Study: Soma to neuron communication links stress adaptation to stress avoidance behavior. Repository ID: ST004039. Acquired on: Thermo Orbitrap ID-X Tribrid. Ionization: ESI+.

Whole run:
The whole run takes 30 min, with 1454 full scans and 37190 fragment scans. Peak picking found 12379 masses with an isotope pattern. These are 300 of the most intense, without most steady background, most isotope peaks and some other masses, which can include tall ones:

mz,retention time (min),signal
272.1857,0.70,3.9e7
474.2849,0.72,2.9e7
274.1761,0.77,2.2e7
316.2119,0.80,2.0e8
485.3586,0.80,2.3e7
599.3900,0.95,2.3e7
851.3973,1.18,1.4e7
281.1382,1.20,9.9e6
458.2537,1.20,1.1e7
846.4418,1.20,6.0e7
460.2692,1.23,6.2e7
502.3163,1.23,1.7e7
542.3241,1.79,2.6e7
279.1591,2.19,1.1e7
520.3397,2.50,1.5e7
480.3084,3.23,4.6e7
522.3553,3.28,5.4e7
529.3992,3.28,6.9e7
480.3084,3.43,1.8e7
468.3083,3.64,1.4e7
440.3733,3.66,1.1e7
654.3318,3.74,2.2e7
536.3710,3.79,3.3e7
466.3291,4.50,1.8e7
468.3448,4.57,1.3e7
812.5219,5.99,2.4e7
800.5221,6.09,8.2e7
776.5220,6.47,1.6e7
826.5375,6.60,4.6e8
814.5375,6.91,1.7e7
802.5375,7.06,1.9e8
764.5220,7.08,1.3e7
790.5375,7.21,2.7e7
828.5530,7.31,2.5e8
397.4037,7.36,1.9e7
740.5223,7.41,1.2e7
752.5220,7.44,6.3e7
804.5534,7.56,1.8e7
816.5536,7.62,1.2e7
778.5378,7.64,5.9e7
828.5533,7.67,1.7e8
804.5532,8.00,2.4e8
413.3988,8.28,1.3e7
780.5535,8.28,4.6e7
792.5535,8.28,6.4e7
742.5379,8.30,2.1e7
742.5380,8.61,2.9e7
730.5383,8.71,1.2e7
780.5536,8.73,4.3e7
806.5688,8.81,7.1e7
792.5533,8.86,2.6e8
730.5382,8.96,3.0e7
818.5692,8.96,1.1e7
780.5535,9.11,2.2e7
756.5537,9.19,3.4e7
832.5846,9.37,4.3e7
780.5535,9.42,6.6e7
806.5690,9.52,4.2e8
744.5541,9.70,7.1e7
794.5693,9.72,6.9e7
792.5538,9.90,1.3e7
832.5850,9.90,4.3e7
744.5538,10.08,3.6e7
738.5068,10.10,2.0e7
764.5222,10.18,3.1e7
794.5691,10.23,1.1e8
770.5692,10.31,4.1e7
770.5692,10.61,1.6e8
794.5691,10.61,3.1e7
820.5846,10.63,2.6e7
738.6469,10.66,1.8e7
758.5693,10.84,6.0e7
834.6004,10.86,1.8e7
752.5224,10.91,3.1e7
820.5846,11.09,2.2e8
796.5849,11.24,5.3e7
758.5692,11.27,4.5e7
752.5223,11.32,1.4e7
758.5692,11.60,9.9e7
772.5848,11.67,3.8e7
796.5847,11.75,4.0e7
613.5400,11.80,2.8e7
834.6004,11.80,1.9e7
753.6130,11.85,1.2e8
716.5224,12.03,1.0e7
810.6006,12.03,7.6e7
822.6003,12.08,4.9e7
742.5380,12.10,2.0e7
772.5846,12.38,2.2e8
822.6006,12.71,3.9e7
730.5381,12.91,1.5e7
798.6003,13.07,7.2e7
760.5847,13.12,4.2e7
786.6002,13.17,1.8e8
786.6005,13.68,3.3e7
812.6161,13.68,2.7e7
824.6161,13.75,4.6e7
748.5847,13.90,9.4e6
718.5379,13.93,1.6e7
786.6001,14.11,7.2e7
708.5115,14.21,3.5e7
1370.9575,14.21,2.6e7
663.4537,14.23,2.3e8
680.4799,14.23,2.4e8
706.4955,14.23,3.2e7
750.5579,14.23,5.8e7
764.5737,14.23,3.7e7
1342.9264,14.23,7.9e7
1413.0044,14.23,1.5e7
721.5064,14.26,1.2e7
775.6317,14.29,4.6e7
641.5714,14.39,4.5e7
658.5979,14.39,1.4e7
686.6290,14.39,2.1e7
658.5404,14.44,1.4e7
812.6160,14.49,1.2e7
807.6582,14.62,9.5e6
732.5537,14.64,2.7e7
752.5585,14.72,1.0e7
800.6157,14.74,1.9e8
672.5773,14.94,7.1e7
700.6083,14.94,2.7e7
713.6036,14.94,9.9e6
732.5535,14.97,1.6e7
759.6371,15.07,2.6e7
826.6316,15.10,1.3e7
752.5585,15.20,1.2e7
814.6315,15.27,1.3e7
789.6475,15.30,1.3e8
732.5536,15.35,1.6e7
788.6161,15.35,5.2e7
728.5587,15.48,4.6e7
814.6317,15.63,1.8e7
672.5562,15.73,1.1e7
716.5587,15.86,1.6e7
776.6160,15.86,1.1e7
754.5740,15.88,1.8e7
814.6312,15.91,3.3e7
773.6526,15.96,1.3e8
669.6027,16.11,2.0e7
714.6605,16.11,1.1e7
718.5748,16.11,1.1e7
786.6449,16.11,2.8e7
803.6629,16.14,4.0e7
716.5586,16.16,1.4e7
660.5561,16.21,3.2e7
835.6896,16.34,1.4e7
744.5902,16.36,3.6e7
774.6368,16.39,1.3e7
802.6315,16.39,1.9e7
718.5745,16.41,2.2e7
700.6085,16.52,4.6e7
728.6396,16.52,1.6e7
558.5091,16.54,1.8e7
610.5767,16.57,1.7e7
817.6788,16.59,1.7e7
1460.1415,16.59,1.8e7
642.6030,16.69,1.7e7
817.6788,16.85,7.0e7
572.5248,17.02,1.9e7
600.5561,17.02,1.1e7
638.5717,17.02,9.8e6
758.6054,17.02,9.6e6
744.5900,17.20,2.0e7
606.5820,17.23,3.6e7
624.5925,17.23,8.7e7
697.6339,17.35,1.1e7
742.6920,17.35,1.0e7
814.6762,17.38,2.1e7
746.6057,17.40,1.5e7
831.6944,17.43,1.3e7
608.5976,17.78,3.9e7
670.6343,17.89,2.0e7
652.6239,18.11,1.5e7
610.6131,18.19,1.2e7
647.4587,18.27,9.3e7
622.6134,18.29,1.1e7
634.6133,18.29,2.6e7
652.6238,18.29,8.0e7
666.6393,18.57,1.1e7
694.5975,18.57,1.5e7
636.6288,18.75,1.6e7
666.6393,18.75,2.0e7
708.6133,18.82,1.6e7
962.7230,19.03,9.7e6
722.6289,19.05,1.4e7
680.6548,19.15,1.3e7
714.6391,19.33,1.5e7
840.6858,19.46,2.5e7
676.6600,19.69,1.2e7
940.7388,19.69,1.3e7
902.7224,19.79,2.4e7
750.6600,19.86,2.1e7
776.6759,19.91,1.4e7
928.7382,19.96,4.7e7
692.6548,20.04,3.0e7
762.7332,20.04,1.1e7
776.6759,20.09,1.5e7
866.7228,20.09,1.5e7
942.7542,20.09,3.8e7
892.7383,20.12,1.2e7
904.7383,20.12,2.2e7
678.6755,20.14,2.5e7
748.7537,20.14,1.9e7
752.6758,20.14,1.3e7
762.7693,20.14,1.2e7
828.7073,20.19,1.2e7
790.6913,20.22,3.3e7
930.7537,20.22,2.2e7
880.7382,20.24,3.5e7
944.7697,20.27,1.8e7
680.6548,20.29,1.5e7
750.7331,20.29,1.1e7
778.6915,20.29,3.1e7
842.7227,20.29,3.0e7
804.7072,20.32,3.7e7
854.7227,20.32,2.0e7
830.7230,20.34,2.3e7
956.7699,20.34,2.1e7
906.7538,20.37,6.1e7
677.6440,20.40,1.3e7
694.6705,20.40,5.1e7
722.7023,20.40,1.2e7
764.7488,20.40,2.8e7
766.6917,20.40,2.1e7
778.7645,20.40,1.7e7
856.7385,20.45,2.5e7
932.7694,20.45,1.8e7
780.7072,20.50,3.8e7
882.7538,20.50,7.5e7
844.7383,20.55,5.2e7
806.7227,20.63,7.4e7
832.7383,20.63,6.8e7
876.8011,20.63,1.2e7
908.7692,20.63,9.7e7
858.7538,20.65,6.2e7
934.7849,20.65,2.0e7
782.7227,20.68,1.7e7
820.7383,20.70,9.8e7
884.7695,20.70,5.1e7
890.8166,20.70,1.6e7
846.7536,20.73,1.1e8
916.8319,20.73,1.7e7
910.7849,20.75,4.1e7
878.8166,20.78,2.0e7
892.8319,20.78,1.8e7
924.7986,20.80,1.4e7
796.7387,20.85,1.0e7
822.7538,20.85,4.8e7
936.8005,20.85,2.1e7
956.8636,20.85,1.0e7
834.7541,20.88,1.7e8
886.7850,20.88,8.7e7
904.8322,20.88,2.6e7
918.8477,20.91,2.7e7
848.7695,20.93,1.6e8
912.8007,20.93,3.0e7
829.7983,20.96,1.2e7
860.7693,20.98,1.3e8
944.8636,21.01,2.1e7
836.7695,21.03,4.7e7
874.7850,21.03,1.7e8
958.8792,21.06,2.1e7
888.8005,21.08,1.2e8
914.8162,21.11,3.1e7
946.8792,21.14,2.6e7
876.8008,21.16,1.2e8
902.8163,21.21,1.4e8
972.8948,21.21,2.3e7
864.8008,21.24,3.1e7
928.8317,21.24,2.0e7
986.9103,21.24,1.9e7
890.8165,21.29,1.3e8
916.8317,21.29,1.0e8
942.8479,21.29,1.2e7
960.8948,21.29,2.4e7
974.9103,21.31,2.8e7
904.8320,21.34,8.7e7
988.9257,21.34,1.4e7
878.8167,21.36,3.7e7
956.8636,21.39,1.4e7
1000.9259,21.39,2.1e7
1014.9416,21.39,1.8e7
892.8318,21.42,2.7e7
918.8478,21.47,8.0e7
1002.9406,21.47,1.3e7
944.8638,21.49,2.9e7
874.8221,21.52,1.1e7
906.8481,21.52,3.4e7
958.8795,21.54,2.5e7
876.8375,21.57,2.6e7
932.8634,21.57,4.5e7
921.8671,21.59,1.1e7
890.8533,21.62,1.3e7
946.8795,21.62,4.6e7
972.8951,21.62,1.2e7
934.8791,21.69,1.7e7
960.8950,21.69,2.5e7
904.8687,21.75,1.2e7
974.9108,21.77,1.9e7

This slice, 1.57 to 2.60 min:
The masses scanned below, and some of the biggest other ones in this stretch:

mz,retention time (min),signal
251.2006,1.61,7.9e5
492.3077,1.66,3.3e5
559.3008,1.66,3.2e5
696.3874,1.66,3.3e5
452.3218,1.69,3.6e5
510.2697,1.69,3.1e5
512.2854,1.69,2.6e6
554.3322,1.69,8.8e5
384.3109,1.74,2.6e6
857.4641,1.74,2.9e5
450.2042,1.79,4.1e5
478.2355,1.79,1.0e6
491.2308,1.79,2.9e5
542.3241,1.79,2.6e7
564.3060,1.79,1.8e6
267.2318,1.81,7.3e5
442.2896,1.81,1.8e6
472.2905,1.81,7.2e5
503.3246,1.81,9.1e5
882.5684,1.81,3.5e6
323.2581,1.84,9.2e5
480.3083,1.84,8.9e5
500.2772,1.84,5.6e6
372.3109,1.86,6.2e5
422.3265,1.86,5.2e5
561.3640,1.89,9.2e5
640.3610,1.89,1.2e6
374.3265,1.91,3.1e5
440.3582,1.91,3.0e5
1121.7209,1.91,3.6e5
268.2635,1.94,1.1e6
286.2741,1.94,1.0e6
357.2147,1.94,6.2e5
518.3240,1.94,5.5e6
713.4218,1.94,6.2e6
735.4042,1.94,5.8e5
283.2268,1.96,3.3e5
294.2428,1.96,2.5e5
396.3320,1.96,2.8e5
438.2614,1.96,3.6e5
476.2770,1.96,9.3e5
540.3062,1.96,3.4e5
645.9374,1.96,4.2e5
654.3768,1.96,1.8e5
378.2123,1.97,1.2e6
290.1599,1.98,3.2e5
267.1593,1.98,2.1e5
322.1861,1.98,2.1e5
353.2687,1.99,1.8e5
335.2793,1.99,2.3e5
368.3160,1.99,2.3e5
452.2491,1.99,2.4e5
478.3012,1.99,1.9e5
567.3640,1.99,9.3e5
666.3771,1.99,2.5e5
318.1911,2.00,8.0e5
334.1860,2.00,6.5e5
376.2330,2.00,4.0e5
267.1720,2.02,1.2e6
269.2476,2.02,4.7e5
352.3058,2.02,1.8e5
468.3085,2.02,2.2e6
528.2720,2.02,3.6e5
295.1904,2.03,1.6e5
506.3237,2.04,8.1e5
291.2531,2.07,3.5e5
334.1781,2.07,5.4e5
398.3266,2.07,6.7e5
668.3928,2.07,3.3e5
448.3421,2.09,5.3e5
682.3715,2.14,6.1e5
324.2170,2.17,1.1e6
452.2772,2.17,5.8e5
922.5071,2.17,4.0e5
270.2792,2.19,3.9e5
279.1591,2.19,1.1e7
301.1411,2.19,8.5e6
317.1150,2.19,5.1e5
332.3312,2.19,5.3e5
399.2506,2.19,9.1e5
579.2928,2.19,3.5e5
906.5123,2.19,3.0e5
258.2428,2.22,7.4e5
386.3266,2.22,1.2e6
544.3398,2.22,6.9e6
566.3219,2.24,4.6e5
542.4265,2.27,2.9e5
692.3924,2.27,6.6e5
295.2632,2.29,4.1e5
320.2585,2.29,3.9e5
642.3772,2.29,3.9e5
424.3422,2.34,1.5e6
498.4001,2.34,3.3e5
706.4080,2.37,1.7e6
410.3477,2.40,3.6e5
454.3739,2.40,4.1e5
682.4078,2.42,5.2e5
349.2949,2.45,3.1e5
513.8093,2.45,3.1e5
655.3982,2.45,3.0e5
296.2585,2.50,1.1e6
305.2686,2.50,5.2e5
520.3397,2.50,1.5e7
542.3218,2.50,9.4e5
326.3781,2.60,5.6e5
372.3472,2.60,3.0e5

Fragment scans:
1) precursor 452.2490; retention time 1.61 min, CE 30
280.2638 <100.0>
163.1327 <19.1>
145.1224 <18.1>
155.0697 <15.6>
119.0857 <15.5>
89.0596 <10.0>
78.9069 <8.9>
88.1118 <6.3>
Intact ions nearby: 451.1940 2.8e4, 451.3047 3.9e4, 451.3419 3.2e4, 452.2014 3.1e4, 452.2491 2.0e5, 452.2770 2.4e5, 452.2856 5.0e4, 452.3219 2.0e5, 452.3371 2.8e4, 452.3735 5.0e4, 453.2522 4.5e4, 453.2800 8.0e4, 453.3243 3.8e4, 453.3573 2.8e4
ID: Tentative formulas, best first: C20H38NO10+, score 0.92. Assuming C20H38NO10+: assigned ions: 163.1327 C8H19O3+, 155.0697 C8H11O3+, 145.1224 C8H17O2+, 119.0857 C9H11+, 89.0596 C4H9O2+. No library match. The spectrum may be mixed.

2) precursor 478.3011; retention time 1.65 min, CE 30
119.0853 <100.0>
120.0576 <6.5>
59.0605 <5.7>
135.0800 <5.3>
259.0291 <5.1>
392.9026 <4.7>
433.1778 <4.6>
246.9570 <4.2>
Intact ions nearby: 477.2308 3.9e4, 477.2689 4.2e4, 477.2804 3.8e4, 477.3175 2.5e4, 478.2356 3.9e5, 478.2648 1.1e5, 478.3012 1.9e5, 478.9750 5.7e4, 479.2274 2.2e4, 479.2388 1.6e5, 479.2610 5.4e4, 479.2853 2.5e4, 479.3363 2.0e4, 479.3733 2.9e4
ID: Low-mass fragments fit 135.0800 C9H11O+, 119.0853 C9H11+, 59.0605 C2H7N2+. No formula scored well. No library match. The spectrum may be mixed.

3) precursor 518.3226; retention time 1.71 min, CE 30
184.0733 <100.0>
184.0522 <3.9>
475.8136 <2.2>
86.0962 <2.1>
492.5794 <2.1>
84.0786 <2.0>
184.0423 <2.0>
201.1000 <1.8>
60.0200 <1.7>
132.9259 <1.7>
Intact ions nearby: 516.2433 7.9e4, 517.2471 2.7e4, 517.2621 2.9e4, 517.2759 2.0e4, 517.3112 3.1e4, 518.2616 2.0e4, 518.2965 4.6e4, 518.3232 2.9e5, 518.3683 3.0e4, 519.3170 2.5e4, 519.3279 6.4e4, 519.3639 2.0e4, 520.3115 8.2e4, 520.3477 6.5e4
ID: Tentatively the lipid LPC 18:3 (C26H48NO7P, [M+H]+).
Assigned peaks: 184.0733 = C5H15NO4P+

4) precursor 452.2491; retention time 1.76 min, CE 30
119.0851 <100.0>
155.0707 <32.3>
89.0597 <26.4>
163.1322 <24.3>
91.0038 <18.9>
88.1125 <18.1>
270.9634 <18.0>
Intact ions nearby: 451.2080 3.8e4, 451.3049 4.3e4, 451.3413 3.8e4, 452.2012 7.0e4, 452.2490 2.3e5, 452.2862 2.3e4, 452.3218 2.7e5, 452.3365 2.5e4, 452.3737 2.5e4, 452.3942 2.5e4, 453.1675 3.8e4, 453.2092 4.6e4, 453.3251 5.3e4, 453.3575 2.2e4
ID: Ion formula probably C20H38NO10+. The spectrum may be mixed.
Assigned peaks: 89.0597 = C4H9O2+ | 119.0851 = C9H11+ | 155.0707 = C8H11O3+ | 163.1322 = C8H19O3+

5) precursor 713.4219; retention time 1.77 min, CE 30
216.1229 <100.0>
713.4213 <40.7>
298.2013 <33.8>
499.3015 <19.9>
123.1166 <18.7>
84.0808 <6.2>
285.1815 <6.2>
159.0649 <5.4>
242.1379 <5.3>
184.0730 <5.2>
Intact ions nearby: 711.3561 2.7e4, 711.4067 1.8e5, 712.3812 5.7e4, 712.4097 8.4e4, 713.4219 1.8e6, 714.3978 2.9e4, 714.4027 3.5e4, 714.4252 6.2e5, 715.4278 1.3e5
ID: Low-mass fragments fit 159.0649 C7H11O4+, 123.1166 C9H15+, 84.0808 C5H10N+. No formula scored well. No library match.

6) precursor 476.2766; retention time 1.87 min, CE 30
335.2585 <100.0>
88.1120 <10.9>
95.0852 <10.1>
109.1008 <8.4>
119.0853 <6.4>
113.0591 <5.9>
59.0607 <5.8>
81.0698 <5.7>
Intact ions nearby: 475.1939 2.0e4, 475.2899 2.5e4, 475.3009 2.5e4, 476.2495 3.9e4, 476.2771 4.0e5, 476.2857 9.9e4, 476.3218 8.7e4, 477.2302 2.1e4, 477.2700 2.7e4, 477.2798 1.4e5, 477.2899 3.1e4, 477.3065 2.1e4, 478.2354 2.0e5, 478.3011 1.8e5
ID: Lipid: LPE 18:3 (C23H42NO7P, [M+H]+).
Assigned peaks: 81.0698 = C6H9+ | 88.1120 = C5H14N+ | 95.0852 = C7H11+ | 109.1008 = C8H13+ | 113.0591 = C6H9O2+ | 119.0853 = C9H11+

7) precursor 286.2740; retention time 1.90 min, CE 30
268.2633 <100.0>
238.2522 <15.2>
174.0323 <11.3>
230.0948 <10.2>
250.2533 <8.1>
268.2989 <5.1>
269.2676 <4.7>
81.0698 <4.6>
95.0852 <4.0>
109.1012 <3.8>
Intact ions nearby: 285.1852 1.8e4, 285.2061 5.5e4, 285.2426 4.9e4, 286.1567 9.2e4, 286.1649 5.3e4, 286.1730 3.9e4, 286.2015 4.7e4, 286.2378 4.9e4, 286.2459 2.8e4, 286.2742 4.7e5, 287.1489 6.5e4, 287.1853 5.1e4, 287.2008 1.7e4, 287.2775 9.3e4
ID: C17H36NO2+; most likely C17H35NO2 as [M+H]+. No structure assigned. Class: Organooxygen compounds.
Assigned peaks: 81.0698 = C6H9+ | 238.2522 = C16H32N+ (loss of CH4O2) | 250.2533 = C17H32N+ (loss of 2 H2O) | 268.2633 = C17H34NO+ (loss of H2O)

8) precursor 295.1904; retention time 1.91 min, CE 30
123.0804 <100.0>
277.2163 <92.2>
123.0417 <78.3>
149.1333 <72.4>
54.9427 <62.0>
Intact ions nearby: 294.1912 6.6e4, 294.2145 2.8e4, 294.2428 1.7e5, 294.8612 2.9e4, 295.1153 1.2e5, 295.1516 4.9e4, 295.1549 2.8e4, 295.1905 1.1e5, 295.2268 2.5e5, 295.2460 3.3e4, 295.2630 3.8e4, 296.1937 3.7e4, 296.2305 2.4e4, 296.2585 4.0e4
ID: The ion is C17H27O4+. A better scan would help confirm this. The spectrum may be mixed.

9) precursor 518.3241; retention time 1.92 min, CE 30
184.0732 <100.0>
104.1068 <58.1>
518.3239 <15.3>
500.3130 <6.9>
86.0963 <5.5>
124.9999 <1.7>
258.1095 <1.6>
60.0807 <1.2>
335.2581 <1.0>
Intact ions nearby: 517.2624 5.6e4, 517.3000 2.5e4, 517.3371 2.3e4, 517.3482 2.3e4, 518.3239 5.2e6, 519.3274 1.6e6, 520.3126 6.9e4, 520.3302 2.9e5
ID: [M+H]+ of LPC 18:3, C26H48NO7P (rule-based lipid annotation). The chain is known only by its carbons and double bonds.
Assigned peaks: 86.0963 = C5H12N+ | 104.1068 = C5H14NO+ | 184.0732 = C5H15NO4P+ | 500.3130 = C26H47NO6P+ (loss of H2O) | 518.3239 = C26H49NO7P+ (precursor)

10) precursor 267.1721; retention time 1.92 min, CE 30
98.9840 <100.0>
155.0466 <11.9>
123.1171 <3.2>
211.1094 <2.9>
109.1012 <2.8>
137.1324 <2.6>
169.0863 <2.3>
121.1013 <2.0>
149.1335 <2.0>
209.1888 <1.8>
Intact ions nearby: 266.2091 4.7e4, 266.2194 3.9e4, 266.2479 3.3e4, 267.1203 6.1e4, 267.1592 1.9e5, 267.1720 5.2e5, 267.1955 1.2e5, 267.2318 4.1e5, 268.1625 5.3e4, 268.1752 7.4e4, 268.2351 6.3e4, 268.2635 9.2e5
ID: [M+H]+ of C12H27O4P, probably Tributyl phosphate, CCCCOP(=O)(OCCCC)OCCCC. Class: Organic phosphoric acids and derivatives. The spectrum may be mixed.
Ranked candidates for C12H27O4P [M+H]+: Tributyl phosphate, CCCCOP(=O)(OCCCC)OCCCC (89%) | not listed (11%)
Assigned peaks: 98.9840 = H4O4P+ | 155.0466 = C4H12O4P+

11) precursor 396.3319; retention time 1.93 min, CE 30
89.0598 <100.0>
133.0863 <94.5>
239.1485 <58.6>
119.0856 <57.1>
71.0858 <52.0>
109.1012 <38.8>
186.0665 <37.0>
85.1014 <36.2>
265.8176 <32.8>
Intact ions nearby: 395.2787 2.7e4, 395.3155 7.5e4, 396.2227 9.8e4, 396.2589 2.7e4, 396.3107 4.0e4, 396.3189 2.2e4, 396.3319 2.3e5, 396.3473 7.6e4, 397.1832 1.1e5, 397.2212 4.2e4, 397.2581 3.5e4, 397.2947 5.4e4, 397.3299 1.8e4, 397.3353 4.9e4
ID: C20H46NO6+; most likely C20H42O6 as [M+NH4]+. No structure assigned. Class: Organooxygen compounds.
Ranked candidates for C20H42O6 [M+NH4]+: 2-[2-[2-[2-(2-decoxyethoxy)ethoxy]ethoxy]ethoxy]ethanol, CCCCCCCCCCOCCOCCOCCOCCOCCO (36%) | CCCCCCCCC(C)OCCOCCOCCOCCOCCO (9%) | CCCCCCC(C)CCOCCOCCOCCOCCOCCO (4%) | CCCCCCCC(C)COCCOCCOCCOCCOCCO (3%) | not listed (48%)
Assigned peaks: 71.0858 = C5H11+ | 85.1014 = C6H13+ | 89.0598 = C4H9O2+ | 109.1012 = C8H13+ | 119.0856 = C9H11+ | 133.0863 = C6H13O3+ | 239.1485 = C10H23O6+

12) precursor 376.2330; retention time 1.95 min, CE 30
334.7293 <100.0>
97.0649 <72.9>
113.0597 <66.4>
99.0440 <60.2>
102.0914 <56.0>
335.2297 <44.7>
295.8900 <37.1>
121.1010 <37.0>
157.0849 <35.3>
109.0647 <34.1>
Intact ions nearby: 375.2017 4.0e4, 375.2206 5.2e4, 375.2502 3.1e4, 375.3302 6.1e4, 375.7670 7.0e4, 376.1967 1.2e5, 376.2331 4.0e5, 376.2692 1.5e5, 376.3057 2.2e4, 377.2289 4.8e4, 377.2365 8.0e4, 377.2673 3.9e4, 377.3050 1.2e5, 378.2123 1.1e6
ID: Ion formula probably C18H34NO7+. A better scan would help confirm this.
Assigned peaks: 97.0649 = C6H9O+ | 99.0440 = C5H7O2+ | 109.0647 = C7H9O+ | 113.0597 = C6H9O2+ | 121.1010 = C9H13+ | 157.0849 = C8H13O3+

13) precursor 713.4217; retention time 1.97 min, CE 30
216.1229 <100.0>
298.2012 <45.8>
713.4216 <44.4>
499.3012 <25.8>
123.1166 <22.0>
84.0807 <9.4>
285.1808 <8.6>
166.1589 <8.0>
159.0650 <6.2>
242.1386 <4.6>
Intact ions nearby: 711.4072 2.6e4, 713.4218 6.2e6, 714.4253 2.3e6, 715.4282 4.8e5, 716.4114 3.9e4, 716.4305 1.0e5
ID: Ion formula probably C36H61N2O12+.
Assigned peaks: 84.0807 = C5H10N+ | 123.1166 = C9H15+ | 159.0650 = C7H11O4+ | 166.1589 = C11H20N+ | 216.1229 = C10H18NO4+ | 242.1386 = C12H20NO4+ | 285.1808 = C14H25N2O4+ | 298.2012 = C16H28NO4+ | 499.3012 = C25H43N2O8+ | 713.4216 = C36H61N2O12+ (precursor)

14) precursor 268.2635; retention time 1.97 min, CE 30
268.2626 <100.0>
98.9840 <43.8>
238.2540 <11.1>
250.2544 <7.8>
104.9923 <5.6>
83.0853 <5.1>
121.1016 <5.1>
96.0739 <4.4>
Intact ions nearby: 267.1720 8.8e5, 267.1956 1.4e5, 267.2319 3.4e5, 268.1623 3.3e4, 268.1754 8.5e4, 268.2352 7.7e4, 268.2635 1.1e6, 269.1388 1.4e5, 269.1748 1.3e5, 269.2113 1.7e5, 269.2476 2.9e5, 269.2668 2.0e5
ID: Ion formula probably C17H34NO+. A better scan would help confirm this.

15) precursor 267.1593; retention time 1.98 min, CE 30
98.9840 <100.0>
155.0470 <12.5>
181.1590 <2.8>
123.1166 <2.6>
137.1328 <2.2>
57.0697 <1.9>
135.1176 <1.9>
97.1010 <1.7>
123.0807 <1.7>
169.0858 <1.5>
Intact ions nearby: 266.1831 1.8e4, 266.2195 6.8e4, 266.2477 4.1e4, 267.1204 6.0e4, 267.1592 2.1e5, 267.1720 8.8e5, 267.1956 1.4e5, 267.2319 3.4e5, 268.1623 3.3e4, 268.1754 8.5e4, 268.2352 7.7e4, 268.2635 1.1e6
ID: The ion is C15H23O4+. A better scan would help confirm this. Much of the strong signal is not assigned to this ion. The spectrum may be mixed.

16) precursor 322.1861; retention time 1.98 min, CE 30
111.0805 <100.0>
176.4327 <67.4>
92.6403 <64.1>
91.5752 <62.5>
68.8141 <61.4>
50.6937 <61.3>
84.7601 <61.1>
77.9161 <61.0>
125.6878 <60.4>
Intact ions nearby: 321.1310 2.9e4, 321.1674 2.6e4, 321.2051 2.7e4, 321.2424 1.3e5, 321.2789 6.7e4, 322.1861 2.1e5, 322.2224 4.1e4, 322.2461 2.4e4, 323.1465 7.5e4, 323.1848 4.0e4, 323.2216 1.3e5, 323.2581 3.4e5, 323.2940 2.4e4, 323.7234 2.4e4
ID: Ion formula probably C14H28NO7+. A better scan would help confirm this. Much of the strong signal is not assigned to this ion.

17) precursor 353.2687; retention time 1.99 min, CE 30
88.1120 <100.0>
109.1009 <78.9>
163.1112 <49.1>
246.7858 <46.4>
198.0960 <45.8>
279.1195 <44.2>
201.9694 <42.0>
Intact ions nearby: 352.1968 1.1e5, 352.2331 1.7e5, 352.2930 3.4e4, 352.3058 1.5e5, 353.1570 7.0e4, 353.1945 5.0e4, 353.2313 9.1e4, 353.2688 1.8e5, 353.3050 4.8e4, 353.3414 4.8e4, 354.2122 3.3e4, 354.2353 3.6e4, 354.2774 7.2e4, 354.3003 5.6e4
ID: Ion formula probably C21H37O4+. A better scan would help confirm this. Much of the strong signal is not assigned to this ion. The spectrum may be mixed.

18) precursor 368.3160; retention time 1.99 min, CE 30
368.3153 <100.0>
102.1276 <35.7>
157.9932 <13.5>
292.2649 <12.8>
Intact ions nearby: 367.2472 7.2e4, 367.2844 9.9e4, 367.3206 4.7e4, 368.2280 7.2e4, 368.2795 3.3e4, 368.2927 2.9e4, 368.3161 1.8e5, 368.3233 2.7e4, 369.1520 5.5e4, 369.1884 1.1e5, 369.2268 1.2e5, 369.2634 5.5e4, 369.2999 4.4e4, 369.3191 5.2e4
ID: The ion is C22H42NO3+. A better scan would help confirm this. The spectrum may be mixed.
Assigned peaks: 102.1276 = C6H16N+ | 368.3153 = C22H42NO3+ (precursor)

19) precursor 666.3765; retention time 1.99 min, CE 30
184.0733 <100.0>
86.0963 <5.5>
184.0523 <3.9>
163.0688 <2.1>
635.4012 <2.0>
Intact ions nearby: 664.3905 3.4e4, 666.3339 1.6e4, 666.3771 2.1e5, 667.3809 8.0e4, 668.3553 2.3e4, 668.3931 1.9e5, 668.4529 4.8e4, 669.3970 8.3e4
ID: Tentative formulas, best first: C35H57NO9P+, score 0.77. If right, neutral C35H56NO9P, [M+H]+. Assuming C35H57NO9P+: fragments: 184.0733 C5H15NO4P+, 86.0963 C5H12N+. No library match.

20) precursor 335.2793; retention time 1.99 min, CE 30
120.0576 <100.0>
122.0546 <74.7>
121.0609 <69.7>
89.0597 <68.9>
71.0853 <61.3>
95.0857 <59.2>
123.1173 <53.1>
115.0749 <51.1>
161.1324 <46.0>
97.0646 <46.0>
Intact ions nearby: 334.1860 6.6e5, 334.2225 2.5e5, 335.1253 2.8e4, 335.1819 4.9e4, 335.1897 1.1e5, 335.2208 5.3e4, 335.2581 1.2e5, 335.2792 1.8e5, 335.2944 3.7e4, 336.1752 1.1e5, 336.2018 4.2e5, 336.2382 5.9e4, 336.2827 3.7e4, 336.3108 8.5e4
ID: C18H39O5+; most likely C18H38O5 as [M+H]+. No structure assigned. The spectrum may be mixed.
Ranked candidates for C18H38O5 [M+H]+: 2-[2-[2-(2-decoxyethoxy)ethoxy]ethoxy]ethanol, CCCCCCCCCCOCCOCCOCCOCCO (28%) | not listed (72%)
Assigned peaks: 71.0853 = C5H11+ | 95.0857 = C7H11+ | 97.0646 = C6H9O+ | 115.0749 = C6H11O2+ | 123.1173 = C9H15+ | 161.1324 = C12H17+

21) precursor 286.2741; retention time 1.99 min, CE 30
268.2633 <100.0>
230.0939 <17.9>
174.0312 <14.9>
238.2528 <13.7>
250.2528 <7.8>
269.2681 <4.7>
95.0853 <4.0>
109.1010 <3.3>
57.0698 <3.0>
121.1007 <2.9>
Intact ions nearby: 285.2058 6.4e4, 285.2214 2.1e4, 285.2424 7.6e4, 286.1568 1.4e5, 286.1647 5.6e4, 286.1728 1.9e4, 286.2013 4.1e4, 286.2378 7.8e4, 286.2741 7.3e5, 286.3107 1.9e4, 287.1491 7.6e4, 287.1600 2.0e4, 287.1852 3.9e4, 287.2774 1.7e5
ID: C17H36NO2+; most likely C17H35NO2 as [M+H]+. No structure assigned. Class: Organooxygen compounds.
Assigned peaks: 95.0853 = C7H11+ | 238.2528 = C16H32N+ (loss of CH4O2) | 250.2528 = C17H32N+ (loss of 2 H2O) | 268.2633 = C17H34NO+ (loss of H2O)

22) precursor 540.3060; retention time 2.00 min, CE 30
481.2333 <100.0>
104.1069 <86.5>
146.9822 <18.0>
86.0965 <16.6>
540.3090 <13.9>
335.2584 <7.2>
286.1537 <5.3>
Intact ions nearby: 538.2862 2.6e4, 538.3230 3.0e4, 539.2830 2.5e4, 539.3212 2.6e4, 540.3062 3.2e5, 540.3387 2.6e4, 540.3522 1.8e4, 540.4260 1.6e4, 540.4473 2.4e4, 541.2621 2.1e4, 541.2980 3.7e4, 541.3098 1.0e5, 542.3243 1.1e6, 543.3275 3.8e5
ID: Comes out with scan 9, and the two masses fit one molecule, C26H48NO7P, as [M+H]+ there and [M+Na]+ here. The ion is then C26H48NNaO7P+.
Assigned peaks: 86.0965 = C5H12N+ | 104.1069 = C5H14NO+ | 146.9822 = C2H5NaO4P+ | 286.1537 = C12H26NNaO3P+ | 335.2584 = C21H35O3+ | 540.3090 = C26H48NNaO7P+ (precursor)

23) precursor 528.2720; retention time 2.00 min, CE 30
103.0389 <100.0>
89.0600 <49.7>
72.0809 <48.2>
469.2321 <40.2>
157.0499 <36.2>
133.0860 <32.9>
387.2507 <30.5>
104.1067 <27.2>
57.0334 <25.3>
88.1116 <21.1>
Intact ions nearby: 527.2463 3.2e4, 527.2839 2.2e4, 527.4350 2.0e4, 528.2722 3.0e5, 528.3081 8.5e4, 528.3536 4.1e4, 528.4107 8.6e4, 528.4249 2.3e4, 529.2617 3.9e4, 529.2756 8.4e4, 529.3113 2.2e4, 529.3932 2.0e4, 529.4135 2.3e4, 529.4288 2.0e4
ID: Tentative formulas, best first: C26H43NO8P+, score 0.77. If right, neutral C26H42NO8P, [M+H]+. Assuming C26H43NO8P+: assigned ions: 157.0499 C7H9O4+, 133.0860 C6H13O3+, 104.1067 C5H14NO+, 103.0389 C4H7O3+, 89.0600 C4H9O2+, 88.1116 C5H14N+, 72.0809 C4H10N+, 57.0334 C3H5O+. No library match.

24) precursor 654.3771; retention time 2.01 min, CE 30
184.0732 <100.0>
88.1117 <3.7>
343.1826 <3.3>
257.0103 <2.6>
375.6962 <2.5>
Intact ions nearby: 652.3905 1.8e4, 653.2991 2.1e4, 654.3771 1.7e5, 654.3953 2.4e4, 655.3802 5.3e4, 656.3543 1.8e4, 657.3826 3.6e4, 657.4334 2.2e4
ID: Tentative formulas, best first: C34H57NO9P+, score 0.38. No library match.

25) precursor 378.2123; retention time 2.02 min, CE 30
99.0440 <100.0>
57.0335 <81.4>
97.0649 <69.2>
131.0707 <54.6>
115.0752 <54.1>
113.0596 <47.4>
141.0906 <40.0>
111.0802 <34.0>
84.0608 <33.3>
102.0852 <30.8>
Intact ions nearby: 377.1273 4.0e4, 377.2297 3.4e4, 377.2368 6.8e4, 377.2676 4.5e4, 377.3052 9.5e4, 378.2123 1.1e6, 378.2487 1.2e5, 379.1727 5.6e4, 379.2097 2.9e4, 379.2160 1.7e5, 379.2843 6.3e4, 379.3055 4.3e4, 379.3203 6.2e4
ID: C17H32NO8+; most likely C17H28O8 as [M+NH4]+. No structure assigned. A better scan would help confirm this.
Ranked candidates for C17H28O8 [M+NH4]+: C(OCC(COCC1CO1)(COCC1CO1)COCC1CO1)C1CO1 (34%) | CCC(=O)OCC(COC(=O)CC)(COC(=O)CC)COC(=O)CC (5%) | not listed (61%)
Assigned peaks: 57.0335 = C3H5O+ | 97.0649 = C6H9O+ | 99.0440 = C5H7O2+ | 111.0802 = C7H11O+ | 113.0596 = C6H9O2+ | 115.0752 = C6H11O2+ | 131.0707 = C6H11O3+ | 141.0906 = C8H13O2+

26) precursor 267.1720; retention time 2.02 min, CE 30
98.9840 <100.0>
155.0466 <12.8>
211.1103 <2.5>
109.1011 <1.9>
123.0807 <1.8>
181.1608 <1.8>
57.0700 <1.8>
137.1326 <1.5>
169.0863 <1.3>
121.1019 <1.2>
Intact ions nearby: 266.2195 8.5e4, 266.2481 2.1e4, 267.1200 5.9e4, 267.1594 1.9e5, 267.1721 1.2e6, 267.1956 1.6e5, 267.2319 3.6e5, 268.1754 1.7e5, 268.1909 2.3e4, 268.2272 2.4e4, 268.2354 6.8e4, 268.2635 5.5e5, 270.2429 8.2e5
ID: Best structure, with high confidence: Tributyl phosphate, CCCCOP(=O)(OCCCC)OCCCC (C12H27O4P, [M+H]+). Class: Organic phosphoric acids and derivatives.
Ranked candidates for C12H27O4P [M+H]+: Tributyl phosphate, CCCCOP(=O)(OCCCC)OCCCC (91%) | not listed (9%)
Assigned peaks: 98.9840 = H4O4P+ | 155.0466 = C4H12O4P+

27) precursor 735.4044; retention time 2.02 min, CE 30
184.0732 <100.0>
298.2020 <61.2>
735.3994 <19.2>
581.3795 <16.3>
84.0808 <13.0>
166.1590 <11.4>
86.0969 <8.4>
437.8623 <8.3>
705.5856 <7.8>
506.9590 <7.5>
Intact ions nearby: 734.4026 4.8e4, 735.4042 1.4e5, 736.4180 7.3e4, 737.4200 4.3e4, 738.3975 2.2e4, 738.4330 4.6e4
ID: Low-mass fragments fit 166.1590 C11H20N+, 84.0808 C5H10N+. No formula scored well. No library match.

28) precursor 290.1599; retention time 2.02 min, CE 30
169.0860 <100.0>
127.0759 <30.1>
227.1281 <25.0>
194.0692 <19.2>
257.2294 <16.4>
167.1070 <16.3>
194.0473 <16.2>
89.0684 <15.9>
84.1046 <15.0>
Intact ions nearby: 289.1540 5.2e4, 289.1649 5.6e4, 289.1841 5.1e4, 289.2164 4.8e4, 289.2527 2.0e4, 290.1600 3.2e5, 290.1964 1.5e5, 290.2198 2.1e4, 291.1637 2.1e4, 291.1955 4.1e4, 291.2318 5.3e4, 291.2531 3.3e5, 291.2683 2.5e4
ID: C13H24NO6+; most likely C13H20O6 as [M+NH4]+. No structure assigned.
Assigned peaks: 127.0759 = C7H11O2+ | 167.1070 = C10H15O2+ | 169.0860 = C9H13O3+ | 227.1281 = C12H19O4+ (loss of CH5NO2)

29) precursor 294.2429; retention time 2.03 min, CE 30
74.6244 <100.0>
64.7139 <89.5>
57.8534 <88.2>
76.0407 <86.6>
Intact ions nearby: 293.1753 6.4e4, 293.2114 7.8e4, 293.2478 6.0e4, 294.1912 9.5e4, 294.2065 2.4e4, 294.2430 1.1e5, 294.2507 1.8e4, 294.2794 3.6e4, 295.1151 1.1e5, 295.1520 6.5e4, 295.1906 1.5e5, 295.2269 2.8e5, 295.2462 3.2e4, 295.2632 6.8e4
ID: Ion formula probably C18H32NO2+. A better scan would help confirm this. Much of the strong signal is not assigned to this ion. The spectrum may be mixed.

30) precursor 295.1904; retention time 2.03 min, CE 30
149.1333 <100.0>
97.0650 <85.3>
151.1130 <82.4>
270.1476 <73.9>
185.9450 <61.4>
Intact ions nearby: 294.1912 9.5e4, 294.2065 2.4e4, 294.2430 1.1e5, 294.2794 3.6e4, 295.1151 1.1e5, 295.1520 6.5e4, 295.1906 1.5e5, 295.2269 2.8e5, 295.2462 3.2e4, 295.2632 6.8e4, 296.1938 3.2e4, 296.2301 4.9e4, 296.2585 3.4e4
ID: The ion is C17H27O4+. A better scan would help confirm this. The spectrum may be mixed.

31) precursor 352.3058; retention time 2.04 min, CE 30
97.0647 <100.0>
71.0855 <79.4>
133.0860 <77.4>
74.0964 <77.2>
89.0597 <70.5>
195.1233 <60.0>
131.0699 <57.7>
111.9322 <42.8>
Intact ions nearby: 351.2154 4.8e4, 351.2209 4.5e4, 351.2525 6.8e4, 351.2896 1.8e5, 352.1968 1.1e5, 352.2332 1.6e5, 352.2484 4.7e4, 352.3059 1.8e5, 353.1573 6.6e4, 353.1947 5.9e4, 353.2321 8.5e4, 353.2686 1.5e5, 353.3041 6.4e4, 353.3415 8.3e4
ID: The ion is C18H42NO5+. Class: Organooxygen compounds.
Assigned peaks: 71.0855 = C5H11+ | 97.0647 = C6H9O+ | 131.0699 = C6H11O3+ | 195.1233 = C8H19O5+

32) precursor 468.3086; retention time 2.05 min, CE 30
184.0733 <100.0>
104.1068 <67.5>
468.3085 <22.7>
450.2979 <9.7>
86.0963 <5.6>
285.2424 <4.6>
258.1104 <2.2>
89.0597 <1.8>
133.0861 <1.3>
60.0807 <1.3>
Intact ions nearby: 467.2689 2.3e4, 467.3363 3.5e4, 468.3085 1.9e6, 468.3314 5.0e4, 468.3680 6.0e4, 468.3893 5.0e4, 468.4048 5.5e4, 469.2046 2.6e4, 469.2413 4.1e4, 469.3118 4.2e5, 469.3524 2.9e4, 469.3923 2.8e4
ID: Lipid: LPC 14:0 (C22H46NO7P, [M+H]+).
Assigned peaks: 86.0963 = C5H12N+ | 104.1068 = C5H14NO+ | 184.0733 = C5H15NO4P+ | 285.2424 = C17H33O3+ | 450.2979 = C22H45NO6P+ (loss of H2O) | 468.3085 = C22H47NO7P+ (precursor)

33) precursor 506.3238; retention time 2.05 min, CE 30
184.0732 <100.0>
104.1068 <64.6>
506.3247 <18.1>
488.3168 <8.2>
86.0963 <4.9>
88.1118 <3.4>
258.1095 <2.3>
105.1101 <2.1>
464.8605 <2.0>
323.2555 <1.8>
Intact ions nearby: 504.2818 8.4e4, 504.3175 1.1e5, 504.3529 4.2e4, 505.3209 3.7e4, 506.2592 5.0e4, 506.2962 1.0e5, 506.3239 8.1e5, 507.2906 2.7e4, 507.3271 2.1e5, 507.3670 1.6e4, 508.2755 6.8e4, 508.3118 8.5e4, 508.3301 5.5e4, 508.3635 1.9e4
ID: [M+H]+ of LPC 17:2, C25H48NO7P (rule-based lipid annotation).
Assigned peaks: 86.0963 = C5H12N+ | 104.1068 = C5H14NO+ | 184.0732 = C5H15NO4P+ | 506.3247 = C25H49NO7P+ (precursor)

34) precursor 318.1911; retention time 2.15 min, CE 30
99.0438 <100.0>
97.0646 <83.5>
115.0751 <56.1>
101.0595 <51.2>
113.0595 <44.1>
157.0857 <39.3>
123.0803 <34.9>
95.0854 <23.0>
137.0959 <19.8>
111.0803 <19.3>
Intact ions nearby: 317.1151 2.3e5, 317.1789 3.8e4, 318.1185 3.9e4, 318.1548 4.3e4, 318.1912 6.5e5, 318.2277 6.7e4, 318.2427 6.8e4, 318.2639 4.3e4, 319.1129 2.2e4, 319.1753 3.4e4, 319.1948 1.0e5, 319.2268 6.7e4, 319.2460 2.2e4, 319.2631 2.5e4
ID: The ion is C15H28NO6+.
Assigned peaks: 95.0854 = C7H11+ | 97.0646 = C6H9O+ | 99.0438 = C5H7O2+ | 101.0595 = C5H9O2+ | 111.0803 = C7H11O+ | 113.0595 = C6H9O2+ | 115.0751 = C6H11O2+ | 123.0803 = C8H11O+ | 137.0959 = C9H13O+ | 157.0857 = C8H13O3+

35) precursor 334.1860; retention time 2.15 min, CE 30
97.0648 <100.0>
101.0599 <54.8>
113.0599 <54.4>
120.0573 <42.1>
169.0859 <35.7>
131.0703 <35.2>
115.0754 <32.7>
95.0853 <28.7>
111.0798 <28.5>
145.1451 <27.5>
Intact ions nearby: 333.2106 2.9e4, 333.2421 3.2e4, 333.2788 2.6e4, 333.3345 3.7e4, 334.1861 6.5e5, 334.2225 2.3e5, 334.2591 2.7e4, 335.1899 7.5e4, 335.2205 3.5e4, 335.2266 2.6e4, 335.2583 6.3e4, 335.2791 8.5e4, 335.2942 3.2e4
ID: Ion formula probably C15H28NO7+. A better scan would help confirm this.
Assigned peaks: 95.0853 = C7H11+ | 97.0648 = C6H9O+ | 101.0599 = C5H9O2+ | 111.0798 = C7H11O+ | 113.0599 = C6H9O2+ | 115.0754 = C6H11O2+ | 120.0573 = C8H8O+• | 131.0703 = C6H11O3+ | 169.0859 = C9H13O3+

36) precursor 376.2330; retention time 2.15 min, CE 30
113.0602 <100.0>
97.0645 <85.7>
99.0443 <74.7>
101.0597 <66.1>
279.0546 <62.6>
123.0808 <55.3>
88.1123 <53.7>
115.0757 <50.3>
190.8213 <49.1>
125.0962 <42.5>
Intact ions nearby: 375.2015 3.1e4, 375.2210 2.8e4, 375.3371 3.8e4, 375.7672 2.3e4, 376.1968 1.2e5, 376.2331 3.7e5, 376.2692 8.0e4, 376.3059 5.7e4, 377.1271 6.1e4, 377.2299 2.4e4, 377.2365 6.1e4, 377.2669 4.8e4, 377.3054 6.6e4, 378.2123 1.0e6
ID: Ion formula probably C18H34NO7+.
Assigned peaks: 88.1123 = C5H14N+ | 97.0645 = C6H9O+ | 99.0443 = C5H7O2+ | 101.0597 = C5H9O2+ | 113.0602 = C6H9O2+ | 115.0757 = C6H11O2+ | 123.0808 = C8H11O+ | 125.0962 = C8H13O+

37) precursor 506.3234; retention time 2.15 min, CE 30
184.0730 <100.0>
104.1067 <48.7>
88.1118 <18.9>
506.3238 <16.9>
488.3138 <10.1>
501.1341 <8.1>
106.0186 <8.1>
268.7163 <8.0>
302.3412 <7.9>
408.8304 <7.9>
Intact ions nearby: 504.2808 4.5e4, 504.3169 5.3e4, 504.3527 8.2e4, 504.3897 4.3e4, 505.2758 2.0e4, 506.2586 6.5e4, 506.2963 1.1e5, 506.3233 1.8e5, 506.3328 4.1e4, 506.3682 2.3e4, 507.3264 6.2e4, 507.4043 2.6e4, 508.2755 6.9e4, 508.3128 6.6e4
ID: Tentatively the lipid LPC 17:2 (C25H48NO7P, [M+H]+). The spectrum may be mixed.
Assigned peaks: 88.1118 = C5H14N+ | 104.1067 = C5H14NO+ | 184.0730 = C5H15NO4P+ | 488.3138 = C25H47NO6P+ (loss of H2O) | 506.3238 = C25H49NO7P+ (precursor)

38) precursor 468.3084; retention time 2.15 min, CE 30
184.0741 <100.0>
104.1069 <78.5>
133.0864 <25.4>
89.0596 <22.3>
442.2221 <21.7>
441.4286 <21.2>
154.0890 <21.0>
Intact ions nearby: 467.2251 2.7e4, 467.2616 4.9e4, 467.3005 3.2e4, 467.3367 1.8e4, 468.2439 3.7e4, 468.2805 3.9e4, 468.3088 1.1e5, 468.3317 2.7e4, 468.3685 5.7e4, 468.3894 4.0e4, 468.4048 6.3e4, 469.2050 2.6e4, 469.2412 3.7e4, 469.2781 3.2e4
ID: The ion is C22H47NO7P+. A better scan would help confirm this. The spectrum may be mixed.

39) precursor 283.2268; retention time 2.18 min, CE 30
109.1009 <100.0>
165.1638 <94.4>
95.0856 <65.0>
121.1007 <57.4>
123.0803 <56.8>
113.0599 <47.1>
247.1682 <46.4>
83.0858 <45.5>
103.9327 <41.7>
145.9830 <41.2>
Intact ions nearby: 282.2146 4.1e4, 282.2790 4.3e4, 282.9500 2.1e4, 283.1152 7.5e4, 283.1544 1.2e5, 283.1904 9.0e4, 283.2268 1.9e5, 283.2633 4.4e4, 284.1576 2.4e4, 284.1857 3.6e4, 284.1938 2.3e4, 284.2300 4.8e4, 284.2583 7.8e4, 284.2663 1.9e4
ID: The ion is C17H31O3+.
Assigned peaks: 83.0858 = C6H11+ | 95.0856 = C7H11+ | 109.1009 = C8H13+ | 113.0599 = C6H9O2+ | 121.1007 = C9H13+ | 123.0803 = C8H11O+ | 165.1638 = C12H21+

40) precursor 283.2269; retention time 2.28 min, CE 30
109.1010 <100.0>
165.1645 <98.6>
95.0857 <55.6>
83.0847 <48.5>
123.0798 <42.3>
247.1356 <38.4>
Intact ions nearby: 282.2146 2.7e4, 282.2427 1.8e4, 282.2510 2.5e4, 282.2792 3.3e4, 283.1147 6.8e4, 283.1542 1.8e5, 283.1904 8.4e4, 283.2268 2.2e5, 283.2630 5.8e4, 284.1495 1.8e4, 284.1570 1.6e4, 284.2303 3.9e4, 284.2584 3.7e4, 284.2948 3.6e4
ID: The ion is C17H31O3+.
Assigned peaks: 83.0847 = C6H11+ | 95.0857 = C7H11+ | 109.1010 = C8H13+ | 123.0798 = C8H11O+

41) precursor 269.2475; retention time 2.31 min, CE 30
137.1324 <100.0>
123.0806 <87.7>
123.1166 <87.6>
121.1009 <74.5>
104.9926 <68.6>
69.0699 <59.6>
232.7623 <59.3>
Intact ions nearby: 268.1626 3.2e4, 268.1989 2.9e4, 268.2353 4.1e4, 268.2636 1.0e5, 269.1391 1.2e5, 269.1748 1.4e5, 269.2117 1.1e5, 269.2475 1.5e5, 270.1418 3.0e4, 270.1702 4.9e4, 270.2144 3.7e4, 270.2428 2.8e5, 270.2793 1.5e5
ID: The ion is C17H33O2+.
Assigned peaks: 69.0699 = C5H9+ | 121.1009 = C9H13+ | 123.0806 = C8H11O+ | 123.1166 = C9H15+ | 137.1324 = C10H17+

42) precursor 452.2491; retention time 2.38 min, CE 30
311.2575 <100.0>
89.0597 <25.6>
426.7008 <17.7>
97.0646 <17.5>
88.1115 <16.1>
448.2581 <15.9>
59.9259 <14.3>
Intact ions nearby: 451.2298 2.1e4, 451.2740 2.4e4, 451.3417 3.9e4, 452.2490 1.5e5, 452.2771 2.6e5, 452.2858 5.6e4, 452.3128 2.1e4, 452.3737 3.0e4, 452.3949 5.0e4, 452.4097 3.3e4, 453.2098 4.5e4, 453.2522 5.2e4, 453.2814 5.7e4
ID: Tentative formulas, best first: C20H38NO10+, score 0.77. Assuming C20H38NO10+: assigned ions: 311.2575 C19H35O3+, 97.0646 C6H9O+, 89.0597 C4H9O2+. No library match. The spectrum may be mixed.

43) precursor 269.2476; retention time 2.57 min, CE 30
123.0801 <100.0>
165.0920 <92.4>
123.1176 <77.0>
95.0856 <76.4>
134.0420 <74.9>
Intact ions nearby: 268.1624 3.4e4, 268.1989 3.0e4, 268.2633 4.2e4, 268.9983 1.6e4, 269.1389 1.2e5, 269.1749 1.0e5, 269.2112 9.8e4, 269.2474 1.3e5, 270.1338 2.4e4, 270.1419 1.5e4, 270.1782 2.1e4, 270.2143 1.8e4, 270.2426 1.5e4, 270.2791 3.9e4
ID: Ion formula probably C17H33O2+. A better scan would help confirm this. The spectrum may be mixed.

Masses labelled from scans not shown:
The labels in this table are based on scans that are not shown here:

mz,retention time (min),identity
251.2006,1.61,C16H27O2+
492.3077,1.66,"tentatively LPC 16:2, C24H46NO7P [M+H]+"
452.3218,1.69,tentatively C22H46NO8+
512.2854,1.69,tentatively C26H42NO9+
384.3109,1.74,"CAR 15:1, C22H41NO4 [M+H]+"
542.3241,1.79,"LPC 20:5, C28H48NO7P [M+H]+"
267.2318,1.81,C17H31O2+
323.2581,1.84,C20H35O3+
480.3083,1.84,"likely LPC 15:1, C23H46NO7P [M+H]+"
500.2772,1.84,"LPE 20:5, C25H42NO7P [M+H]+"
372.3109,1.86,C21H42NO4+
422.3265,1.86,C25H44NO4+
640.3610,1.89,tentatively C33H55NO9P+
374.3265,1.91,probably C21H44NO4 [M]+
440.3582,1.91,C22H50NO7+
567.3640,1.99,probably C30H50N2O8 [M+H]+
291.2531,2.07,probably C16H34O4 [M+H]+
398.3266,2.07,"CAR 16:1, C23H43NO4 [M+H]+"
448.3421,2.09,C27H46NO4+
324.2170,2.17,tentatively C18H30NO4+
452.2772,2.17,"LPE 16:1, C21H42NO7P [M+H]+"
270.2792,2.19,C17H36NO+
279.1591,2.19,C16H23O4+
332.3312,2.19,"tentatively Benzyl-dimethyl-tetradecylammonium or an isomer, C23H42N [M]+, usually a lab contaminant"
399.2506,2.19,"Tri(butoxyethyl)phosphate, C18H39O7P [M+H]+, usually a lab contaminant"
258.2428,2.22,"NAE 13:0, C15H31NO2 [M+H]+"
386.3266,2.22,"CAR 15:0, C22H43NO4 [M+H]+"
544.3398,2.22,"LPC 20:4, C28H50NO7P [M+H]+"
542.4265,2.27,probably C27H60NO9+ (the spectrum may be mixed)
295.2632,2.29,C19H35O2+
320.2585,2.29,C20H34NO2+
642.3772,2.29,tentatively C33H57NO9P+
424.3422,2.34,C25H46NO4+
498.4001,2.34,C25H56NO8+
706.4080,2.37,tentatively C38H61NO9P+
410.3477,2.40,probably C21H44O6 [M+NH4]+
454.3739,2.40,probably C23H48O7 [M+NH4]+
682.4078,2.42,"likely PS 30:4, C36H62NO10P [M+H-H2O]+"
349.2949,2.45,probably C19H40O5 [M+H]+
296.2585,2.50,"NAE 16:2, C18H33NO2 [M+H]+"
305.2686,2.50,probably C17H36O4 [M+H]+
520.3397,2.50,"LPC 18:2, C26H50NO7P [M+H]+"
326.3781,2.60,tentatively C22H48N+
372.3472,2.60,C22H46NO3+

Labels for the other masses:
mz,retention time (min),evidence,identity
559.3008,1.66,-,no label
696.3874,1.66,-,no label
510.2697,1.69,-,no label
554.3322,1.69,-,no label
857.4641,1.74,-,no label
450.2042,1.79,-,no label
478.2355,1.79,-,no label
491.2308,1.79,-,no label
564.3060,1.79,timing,probably [M+Na]+ of the molecule that gives 542.3241 (LPC 20:5)
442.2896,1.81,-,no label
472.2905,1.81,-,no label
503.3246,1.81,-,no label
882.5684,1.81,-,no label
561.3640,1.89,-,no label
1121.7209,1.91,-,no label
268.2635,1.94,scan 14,tentatively C17H34NO+
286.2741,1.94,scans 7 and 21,probably C17H35NO2 [M+H]+
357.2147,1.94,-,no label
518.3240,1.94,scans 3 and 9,"LPC 18:3, C26H48NO7P [M+H]+"
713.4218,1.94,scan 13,tentatively C36H61N2O12+
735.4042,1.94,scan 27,no label
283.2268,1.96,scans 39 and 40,C17H31O3+
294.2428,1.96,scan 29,tentatively C18H32NO2+ (the spectrum may be mixed)
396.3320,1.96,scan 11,probably C20H42O6 [M+NH4]+
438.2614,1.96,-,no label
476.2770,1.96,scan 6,"LPE 18:3, C23H42NO7P [M+H]+"
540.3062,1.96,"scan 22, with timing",probably [M+Na]+ of the molecule that gives 518.3240 (LPC 18:3)
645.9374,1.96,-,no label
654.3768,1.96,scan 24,no label
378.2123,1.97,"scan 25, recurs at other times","probably C17H28O8 [M+NH4]+ (perhaps background, or a peak's tail)"
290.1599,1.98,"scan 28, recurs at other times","probably C13H20O6 [M+NH4]+ (perhaps background, or a peak's tail)"
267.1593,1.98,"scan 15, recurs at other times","probably C15H23O4+ (the spectrum may be mixed) (perhaps background, or a peak's tail)"
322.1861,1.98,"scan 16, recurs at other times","tentatively C14H28NO7+ (the spectrum may be mixed) (perhaps background, or a peak's tail)"
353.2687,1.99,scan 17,tentatively C21H37O4+ (the spectrum may be mixed)
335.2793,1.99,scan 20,probably C18H38O5 [M+H]+ (the spectrum may be mixed)
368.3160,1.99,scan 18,probably C22H42NO3+ (the spectrum may be mixed)
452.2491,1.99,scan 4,tentatively C20H38NO10+ (the spectrum may be mixed)
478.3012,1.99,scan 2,no label
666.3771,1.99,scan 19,no label
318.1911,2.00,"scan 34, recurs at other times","C15H28NO6+ (perhaps background, or a peak's tail)"
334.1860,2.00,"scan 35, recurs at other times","tentatively C15H28NO7+ (perhaps background, or a peak's tail)"
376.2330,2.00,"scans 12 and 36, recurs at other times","tentatively C18H34NO7+ (perhaps background, or a peak's tail)"
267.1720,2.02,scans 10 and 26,"likely Tributyl phosphate, C12H27O4P [M+H]+ (the spectrum may be mixed), usually a lab contaminant"
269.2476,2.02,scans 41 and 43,C17H33O2+
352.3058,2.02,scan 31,C18H42NO5+
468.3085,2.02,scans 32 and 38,"LPC 14:0, C22H46NO7P [M+H]+"
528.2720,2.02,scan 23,no label
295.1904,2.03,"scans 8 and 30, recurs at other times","probably C17H27O4+ (the spectrum may be mixed) (perhaps background, or a peak's tail)"
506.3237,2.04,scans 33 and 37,"LPC 17:2, C25H48NO7P [M+H]+"
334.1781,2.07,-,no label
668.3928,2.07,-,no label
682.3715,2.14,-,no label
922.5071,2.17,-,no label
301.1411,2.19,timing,probably [M+Na]+ of the molecule that gives 279.1591 (C16H22O4)
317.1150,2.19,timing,probably [M+K]+ of the molecule that gives 279.1591 (C16H22O4)
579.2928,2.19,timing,probably [2M+Na]+ of the molecule that gives 279.1591 (C16H22O4)
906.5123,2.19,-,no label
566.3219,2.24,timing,probably [M+Na]+ of the molecule that gives 544.3398 (LPC 20:4)
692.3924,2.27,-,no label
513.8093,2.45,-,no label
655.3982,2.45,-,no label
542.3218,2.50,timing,probably [M+Na]+ of the molecule that gives 520.3397 (LPC 18:2)

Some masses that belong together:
- At 1.79 min, 2 masses probably come from one molecule, LPC 20:5 (C28H48NO7P): 542.3241 [M+H]+ and 564.3060 [M+Na]+.
- At 1.94 min, 2 masses probably come from one molecule, LPC 18:3 (C26H48NO7P): 518.3240 [M+H]+ and 540.3062 [M+Na]+.
- At 2.19 min, 4 masses probably come from one molecule, C16H22O4: 279.1591 [M+H]+, 301.1411 [M+Na]+, 317.1150 [M+K]+ and 579.2928 [2M+Na]+.
- At 2.22 min, 2 masses probably come from one molecule, LPC 20:4 (C28H50NO7P): 544.3398 [M+H]+ and 566.3219 [M+Na]+.
- At 2.50 min, 2 masses probably come from one molecule, LPC 18:2 (C26H50NO7P): 520.3397 [M+H]+ and 542.3218 [M+Na]+.